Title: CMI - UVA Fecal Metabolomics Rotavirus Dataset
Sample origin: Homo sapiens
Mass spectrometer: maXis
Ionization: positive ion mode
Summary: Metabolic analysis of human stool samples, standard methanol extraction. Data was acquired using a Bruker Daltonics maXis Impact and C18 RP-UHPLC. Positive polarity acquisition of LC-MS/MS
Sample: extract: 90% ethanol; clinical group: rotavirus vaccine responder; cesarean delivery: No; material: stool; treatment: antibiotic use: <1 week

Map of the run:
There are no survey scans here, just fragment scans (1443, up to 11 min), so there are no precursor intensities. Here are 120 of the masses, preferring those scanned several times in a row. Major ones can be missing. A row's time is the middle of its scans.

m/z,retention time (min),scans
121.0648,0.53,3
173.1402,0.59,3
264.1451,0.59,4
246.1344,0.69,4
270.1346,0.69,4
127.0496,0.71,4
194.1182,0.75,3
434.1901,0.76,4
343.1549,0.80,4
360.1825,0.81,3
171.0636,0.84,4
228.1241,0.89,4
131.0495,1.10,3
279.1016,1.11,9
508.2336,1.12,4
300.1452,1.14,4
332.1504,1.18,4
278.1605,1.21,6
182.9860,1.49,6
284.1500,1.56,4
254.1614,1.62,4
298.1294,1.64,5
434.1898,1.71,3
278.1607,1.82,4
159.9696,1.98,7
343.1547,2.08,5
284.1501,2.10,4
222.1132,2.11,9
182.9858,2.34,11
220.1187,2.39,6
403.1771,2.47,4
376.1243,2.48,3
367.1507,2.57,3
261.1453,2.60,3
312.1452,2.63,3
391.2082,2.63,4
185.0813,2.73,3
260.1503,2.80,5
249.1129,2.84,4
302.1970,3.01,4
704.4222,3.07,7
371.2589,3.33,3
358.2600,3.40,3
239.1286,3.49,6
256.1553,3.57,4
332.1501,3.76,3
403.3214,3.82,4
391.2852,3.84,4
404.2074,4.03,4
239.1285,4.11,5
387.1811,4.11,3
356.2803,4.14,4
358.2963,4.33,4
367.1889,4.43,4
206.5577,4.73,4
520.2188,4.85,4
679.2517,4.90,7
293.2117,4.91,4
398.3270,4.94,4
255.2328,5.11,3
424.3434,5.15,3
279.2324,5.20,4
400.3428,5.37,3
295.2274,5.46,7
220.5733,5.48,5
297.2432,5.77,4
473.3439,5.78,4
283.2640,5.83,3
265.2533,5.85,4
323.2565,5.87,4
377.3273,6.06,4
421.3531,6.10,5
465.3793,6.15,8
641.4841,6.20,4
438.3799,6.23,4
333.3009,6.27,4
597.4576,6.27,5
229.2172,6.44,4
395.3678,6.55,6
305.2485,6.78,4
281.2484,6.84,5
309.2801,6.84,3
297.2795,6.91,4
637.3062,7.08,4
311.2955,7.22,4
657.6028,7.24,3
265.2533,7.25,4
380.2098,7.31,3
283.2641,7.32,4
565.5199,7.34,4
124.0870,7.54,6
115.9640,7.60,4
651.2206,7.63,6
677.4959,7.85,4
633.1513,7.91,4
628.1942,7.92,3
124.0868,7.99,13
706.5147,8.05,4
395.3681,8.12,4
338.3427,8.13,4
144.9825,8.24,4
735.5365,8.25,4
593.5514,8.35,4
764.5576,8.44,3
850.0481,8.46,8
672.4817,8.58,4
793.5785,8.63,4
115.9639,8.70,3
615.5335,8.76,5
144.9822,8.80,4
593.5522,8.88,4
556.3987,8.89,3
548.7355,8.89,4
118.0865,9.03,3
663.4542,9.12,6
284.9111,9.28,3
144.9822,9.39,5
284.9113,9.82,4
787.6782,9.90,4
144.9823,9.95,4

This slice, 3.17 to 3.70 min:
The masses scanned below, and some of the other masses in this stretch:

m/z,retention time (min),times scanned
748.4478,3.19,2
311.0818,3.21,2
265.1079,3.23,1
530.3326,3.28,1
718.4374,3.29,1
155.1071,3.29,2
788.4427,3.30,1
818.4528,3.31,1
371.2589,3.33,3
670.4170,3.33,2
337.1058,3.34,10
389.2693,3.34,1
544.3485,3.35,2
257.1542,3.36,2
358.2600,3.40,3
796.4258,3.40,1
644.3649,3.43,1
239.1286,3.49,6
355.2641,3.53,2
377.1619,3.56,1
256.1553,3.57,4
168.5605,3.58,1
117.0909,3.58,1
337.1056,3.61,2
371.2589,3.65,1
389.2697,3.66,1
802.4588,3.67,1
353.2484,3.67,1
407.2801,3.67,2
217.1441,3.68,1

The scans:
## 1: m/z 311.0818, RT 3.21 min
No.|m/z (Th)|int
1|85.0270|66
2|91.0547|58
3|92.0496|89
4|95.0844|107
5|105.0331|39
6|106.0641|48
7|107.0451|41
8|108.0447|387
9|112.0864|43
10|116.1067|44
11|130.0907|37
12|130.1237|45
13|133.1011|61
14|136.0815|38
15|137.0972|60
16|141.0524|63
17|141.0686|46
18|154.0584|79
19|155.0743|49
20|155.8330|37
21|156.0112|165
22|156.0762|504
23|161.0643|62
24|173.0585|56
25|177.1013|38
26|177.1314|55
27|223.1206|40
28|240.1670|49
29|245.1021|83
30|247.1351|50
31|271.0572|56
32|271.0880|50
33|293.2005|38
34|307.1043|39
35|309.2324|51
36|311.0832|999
Small ions: 108.0447 C6H6NO+, 92.0496 C6H6N+, 91.0547 C7H7+.

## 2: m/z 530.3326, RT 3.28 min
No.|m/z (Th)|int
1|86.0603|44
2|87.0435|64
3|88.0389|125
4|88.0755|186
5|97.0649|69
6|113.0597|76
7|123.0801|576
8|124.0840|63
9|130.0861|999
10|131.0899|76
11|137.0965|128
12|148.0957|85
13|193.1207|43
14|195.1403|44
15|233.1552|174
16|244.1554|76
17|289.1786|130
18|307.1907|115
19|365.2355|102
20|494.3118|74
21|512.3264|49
Ion C27H48NO9+, likely [M+H]+ of C27H47NO9; structure open.
Peak formulas, by exact mass:
- 494.3118 = C27H44NO7+ (2 H2O lost)
- 365.2355 = C24H31NO2+•
- 307.1907 = C18H27O4+
- 244.1554 = C12H22NO4+
- 137.0965 = C9H13O+
- 130.0861 = C6H12NO2+
- 123.0801 = C8H11O+
- 113.0597 = C6H9O2+
- 97.0649 = C6H9O+
- 88.0755 = C4H10NO+
- 88.0389 = C3H6NO2+
- 87.0435 = C4H7O2+
- 86.0603 = C4H8NO+

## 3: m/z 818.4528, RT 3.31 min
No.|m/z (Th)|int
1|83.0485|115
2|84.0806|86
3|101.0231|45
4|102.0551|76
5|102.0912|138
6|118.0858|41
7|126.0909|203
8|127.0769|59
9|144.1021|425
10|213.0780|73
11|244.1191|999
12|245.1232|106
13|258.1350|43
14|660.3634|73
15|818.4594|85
Small ions: 144.1021 C7H14NO2+, 102.0912 C5H12NO+, 102.0551 C4H8NO2+, 84.0806 C5H10N+.

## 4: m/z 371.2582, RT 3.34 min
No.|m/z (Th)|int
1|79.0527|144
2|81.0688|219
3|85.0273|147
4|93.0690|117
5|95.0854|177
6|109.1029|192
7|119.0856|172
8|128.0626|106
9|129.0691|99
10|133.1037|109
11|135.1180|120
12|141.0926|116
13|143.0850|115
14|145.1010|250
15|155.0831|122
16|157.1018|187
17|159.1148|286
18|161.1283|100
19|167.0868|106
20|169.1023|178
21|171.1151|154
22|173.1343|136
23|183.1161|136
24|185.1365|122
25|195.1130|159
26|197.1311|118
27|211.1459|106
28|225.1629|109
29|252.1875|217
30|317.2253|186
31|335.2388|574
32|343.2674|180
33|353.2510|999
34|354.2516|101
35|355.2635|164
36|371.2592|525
Ion formula C24H35O3+; adduct and structure open. This scan alone may not settle the call.

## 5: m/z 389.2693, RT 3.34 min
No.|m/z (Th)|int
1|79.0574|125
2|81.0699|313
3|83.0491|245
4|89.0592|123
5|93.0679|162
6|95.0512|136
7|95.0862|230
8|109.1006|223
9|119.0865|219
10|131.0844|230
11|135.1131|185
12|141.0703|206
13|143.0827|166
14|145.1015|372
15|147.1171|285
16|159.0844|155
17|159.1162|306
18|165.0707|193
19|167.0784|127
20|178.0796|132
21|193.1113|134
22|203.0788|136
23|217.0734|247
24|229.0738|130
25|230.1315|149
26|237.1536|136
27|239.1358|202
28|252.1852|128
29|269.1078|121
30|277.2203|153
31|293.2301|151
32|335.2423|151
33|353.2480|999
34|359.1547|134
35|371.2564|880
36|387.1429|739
Ion formula C24H37O4+; adduct and structure open.

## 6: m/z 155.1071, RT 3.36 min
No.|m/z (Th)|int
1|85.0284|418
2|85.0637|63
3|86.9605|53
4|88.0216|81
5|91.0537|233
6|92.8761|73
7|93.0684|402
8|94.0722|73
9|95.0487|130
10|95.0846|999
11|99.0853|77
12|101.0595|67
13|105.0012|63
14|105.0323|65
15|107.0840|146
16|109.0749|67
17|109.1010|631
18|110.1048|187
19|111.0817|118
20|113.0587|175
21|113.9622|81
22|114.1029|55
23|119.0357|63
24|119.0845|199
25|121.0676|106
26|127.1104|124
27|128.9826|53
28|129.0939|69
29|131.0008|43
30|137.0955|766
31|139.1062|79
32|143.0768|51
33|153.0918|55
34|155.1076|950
Ion formula C9H15O2+; adduct and structure open. This scan alone may not settle the call.

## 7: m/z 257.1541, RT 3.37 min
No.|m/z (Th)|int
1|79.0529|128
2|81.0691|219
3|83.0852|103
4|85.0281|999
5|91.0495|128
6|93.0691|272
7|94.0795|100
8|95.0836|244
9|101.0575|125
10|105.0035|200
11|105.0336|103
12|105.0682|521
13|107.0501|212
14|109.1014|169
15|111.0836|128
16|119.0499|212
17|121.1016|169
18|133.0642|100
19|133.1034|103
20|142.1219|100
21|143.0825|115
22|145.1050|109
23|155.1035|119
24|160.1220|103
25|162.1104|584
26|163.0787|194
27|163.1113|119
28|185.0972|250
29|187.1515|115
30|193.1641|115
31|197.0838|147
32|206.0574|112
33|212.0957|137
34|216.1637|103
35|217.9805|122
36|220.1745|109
Tentative composition C17H21O2+. Some main peaks are unassigned, so the spectrum may be mixed.

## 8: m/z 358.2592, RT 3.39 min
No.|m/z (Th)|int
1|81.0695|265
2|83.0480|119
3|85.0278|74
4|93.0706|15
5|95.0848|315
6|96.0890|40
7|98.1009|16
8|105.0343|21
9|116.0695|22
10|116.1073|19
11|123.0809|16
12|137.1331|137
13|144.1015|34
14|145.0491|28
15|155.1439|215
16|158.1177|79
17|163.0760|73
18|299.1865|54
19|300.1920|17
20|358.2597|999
Ion C19H36NO5+, likely [M+H]+ of C19H35NO5; structure open.
Peak formulas, by exact mass:
- 358.2597 = precursor
- 299.1865 = C16H27O5+ (C3H9N lost)
- 163.0760 = C10H11O2+
- 158.1177 = C8H16NO2+
- 155.1439 = C10H19O+
- 145.0491 = C6H9O4+
- 144.1015 = C7H14NO2+
- 137.1331 = C10H17+
- 123.0809 = C8H11O+
- 116.1073 = C6H14NO+
- 105.0343 = C7H5O+
- 95.0848 = C7H11+
- 93.0706 = C7H9+
- 85.0278 = C4H5O2+
- 81.0695 = C6H9+

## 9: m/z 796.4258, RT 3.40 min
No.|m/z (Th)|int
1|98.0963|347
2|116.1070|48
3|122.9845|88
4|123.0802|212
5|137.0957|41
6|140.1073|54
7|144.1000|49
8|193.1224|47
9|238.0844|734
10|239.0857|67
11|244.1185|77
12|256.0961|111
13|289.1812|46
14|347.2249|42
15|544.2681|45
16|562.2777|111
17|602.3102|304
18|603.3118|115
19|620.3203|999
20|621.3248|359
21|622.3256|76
Small ions: 140.1073 C8H14NO+, 123.0802 C8H11O+, 98.0963 C6H12N+.

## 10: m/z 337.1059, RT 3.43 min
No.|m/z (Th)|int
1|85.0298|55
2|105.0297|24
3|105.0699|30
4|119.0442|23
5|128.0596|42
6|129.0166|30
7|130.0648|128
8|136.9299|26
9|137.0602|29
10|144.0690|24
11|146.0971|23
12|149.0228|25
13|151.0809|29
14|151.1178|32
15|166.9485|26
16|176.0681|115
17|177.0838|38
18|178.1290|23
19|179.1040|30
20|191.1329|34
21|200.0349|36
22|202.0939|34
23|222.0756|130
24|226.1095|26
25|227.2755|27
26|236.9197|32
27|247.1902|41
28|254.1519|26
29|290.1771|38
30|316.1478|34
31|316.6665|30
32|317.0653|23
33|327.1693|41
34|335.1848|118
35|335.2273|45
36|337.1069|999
Tentative composition C18H18NaO5+. Another ion of the same compound would help confirm this.

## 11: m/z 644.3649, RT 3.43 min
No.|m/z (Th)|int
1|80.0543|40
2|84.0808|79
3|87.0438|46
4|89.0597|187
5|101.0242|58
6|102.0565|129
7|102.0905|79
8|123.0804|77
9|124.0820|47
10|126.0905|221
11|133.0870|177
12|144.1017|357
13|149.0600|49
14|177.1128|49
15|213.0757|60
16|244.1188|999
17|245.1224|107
Tentative composition C28H50N7O10+. This spectrum alone may not be enough to confirm it.
Peak formulas, by exact mass:
- 213.0757 = C10H13O5+
- 149.0600 = C9H9O2+
- 144.1017 = C7H14NO2+
- 133.0870 = C6H13O3+
- 126.0905 = C7H12NO+
- 123.0804 = C8H11O+
- 101.0242 = C4H5O3+
- 89.0597 = C4H9O2+
- 87.0438 = C4H7O2+
- 84.0808 = C5H10N+

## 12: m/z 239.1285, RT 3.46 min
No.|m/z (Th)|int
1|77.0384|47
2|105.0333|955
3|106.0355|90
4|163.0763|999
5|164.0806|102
Ion C13H19O4+, likely [M+H]+ of C13H18O4; structure open. Class: Benzene and substituted derivatives.
Peak formulas, by exact mass:
- 163.0763 = C10H11O2+ (C3H8O2 lost)
- 105.0333 = C7H5O+
- 77.0384 = C6H5+

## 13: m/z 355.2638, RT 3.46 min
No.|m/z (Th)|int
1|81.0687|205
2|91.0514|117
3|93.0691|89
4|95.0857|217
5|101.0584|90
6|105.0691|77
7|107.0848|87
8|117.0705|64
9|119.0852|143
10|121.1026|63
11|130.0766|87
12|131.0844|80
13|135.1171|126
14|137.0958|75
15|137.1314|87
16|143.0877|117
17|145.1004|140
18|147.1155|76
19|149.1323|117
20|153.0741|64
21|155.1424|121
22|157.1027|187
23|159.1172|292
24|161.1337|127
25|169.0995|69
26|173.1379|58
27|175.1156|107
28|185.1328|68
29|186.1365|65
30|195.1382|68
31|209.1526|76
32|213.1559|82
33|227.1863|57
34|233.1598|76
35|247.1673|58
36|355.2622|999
Tentative composition C24H35O2+.

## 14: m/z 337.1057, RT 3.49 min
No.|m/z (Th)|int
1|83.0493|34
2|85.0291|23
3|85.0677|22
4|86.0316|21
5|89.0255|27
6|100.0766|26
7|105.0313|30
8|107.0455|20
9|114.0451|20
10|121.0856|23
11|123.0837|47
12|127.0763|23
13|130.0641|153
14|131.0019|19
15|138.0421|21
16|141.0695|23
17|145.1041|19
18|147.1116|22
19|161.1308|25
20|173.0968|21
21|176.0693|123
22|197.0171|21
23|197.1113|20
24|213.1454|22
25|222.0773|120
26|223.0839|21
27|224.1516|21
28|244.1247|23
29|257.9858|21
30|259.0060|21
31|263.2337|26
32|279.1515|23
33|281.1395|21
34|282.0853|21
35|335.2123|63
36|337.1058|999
Ion formula C18H18NaO5+; adduct and structure open. Another ion of the same compound would help confirm this.

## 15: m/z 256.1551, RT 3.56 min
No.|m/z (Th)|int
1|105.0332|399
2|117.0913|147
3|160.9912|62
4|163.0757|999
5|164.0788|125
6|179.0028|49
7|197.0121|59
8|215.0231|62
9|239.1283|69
Comes out with scan 12, and the two masses fit one molecule, C13H18O4, as [M+H]+ there and [M+NH4]+ here. The ion is then C13H22NO4+.
Peak formulas, by exact mass:
- 239.1283 = C13H19O4+ (NH3 lost)
- 163.0757 = C10H11O2+
- 117.0913 = C6H13O2+
- 105.0332 = C7H5O+
Candidates for C13H18O4 [M+NH4]+, with the chance of each:
- 1-(2-hydroxypropoxy)propan-2-yl benzoate, CC(O)COCC(C)OC(=O)c1ccccc1: 28%
- 1-(1-hydroxypropan-2-yloxy)propan-2-yl benzoate, CC(CO)OCC(C)OC(=O)c1ccccc1: 9%
- 2-(2-hydroxypropoxy)propyl benzoate, CC(O)COC(C)COC(=O)c1ccccc1: 7%
- 2-(1-hydroxypropan-2-yloxy)propyl benzoate, CC(CO)OC(C)COC(=O)c1ccccc1: 3%
- something else: 53%

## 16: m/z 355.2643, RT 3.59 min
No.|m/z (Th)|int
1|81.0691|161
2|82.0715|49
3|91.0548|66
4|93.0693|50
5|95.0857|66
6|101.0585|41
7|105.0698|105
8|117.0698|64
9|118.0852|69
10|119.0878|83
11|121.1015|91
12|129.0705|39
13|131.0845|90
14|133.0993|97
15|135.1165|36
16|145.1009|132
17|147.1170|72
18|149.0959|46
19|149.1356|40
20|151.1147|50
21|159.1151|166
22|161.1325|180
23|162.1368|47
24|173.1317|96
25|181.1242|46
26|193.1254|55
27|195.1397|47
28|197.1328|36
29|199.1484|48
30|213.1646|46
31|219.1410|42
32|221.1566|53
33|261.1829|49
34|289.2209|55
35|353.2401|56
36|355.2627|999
Ion formula C24H35O2+; adduct and structure open.

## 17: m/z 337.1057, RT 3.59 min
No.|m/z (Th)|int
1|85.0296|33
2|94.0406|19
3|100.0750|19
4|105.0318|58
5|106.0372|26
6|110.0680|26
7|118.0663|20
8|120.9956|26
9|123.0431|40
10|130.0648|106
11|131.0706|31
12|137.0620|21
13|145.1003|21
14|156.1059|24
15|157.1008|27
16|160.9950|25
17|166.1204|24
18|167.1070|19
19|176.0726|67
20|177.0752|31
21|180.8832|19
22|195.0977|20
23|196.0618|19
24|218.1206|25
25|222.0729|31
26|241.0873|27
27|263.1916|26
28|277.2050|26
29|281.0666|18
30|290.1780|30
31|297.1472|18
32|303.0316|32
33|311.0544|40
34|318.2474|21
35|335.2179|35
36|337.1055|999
Tentative composition C18H18NaO5+. This scan alone may not settle the call.

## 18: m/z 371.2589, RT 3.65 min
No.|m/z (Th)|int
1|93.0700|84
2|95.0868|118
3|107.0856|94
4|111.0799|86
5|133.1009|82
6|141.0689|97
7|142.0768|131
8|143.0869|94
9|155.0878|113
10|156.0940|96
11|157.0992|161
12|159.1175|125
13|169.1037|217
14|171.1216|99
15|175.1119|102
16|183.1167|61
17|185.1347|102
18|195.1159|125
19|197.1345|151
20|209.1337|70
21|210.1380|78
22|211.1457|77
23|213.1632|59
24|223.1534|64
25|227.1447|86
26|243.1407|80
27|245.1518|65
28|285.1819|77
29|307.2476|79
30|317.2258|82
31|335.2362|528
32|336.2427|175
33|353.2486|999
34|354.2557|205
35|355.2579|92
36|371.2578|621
Ion formula C24H35O3+; adduct and structure open. This scan alone may not settle the call.
Peak formulas, by exact mass:
- 371.2578 = precursor
- 354.2557 = C24H34O2+•
- 353.2486 = C24H33O2+ (H2O lost)
- 335.2362 = C24H31O+ (2 H2O lost)
- 317.2258 = C24H29+ (3 H2O lost)
- 213.1632 = C16H21+
- 183.1167 = C14H15+
- 175.1119 = C12H15O+
- 159.1175 = C12H15+
- 142.0768 = C11H10+•
- 133.1009 = C10H13+
- 111.0799 = C7H11O+
- 107.0856 = C8H11+
- 93.0700 = C7H9+

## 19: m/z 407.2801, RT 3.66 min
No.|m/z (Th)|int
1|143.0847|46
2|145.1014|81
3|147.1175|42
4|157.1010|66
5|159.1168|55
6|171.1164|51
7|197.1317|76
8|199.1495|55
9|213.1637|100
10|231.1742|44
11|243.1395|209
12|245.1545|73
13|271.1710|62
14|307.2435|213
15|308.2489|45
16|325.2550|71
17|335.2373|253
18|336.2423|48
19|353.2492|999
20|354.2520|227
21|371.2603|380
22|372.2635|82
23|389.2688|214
Putatively 3-alpha-7-beta-12-keto (C24H38O5, [M+H]+): CC(CCC(=O)O)C1CCC2C3C(O)CC4CC(O)CCC4(C)C3CC(=O)C12C. Class: Lipids and lipid-like molecules / Steroids and steroid derivatives.
Peak formulas, by exact mass:
- 389.2688 = C24H37O4+ (H2O lost)
- 353.2492 = C24H33O2+ (3 H2O lost)
- 335.2373 = C24H31O+
- 245.1545 = C16H21O2+
- 231.1742 = C16H23O+
- 213.1637 = C16H21+
- 197.1317 = C15H17+
- 171.1164 = C13H15+
- 159.1168 = C12H15+
- 157.1010 = C12H13+
- 147.1175 = C11H15+
- 145.1014 = C11H13+
- 143.0847 = C11H11+

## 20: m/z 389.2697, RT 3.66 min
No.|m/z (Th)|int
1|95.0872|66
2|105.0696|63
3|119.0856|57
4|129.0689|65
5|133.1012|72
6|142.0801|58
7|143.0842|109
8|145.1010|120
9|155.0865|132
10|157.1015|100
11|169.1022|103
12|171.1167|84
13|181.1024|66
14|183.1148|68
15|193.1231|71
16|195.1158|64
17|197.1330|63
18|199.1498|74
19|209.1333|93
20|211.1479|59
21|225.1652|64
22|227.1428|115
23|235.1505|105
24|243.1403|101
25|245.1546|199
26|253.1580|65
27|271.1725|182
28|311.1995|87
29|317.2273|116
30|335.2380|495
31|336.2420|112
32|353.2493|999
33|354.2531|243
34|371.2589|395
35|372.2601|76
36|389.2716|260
Elutes with scan 19, and together they fit one molecule, C24H38O5, as [M+H]+ there and [M+H-H2O]+ here. So this ion is probably C24H37O4+.

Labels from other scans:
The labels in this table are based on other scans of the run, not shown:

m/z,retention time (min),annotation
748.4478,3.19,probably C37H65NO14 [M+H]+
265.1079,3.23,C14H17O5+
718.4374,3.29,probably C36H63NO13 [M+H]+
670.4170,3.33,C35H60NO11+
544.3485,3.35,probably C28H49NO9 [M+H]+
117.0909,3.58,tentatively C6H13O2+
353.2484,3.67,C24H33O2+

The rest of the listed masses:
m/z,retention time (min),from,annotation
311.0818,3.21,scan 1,unlabelled
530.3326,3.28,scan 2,probably C27H47NO9 [M+H]+
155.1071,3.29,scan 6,probably C9H15O2+
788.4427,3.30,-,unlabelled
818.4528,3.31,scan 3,unlabelled
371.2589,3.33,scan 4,probably C24H35O3+
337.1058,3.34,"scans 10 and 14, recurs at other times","tentatively C18H18NaO5+ (perhaps background, or a peak's tail)"
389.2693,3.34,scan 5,probably C24H37O4+
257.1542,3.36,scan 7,tentatively C17H21O2+ (the spectrum may be mixed)
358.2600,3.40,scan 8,probably C19H35NO5 [M+H]+
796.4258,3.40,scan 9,unlabelled
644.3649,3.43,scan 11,tentatively C28H50N7O10+
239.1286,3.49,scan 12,probably C13H18O4 [M+H]+
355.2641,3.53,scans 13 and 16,tentatively C24H35O2+
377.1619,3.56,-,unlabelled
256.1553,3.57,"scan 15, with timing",probably [M+NH4]+ of the molecule that gives 239.1286 (C13H18O4)
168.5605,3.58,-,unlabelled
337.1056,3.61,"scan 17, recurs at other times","tentatively C18H18NaO5+ (perhaps background, or a peak's tail)"
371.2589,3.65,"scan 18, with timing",probably [M+H-2H2O]+ of the molecule that gives 407.2801 (putatively 3-alpha-7-beta-12-keto)
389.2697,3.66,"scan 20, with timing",probably [M+H-H2O]+ of the molecule that gives 407.2801 (putatively 3-alpha-7-beta-12-keto)
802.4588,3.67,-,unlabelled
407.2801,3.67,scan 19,"putatively 3-alpha-7-beta-12-keto, C24H38O5 [M+H]+"
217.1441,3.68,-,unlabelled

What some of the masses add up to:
- At 3.49 min, 2 masses probably come from one molecule, C13H18O4: 239.1286 [M+H]+ and 256.1553 [M+NH4]+.
- At 3.67 min, 3 masses probably come from one molecule, putatively 3-alpha-7-beta-12-keto (C24H38O5): 407.2801 [M+H]+, 389.2697 [M+H-H2O]+ and 371.2589 [M+H-2H2O]+.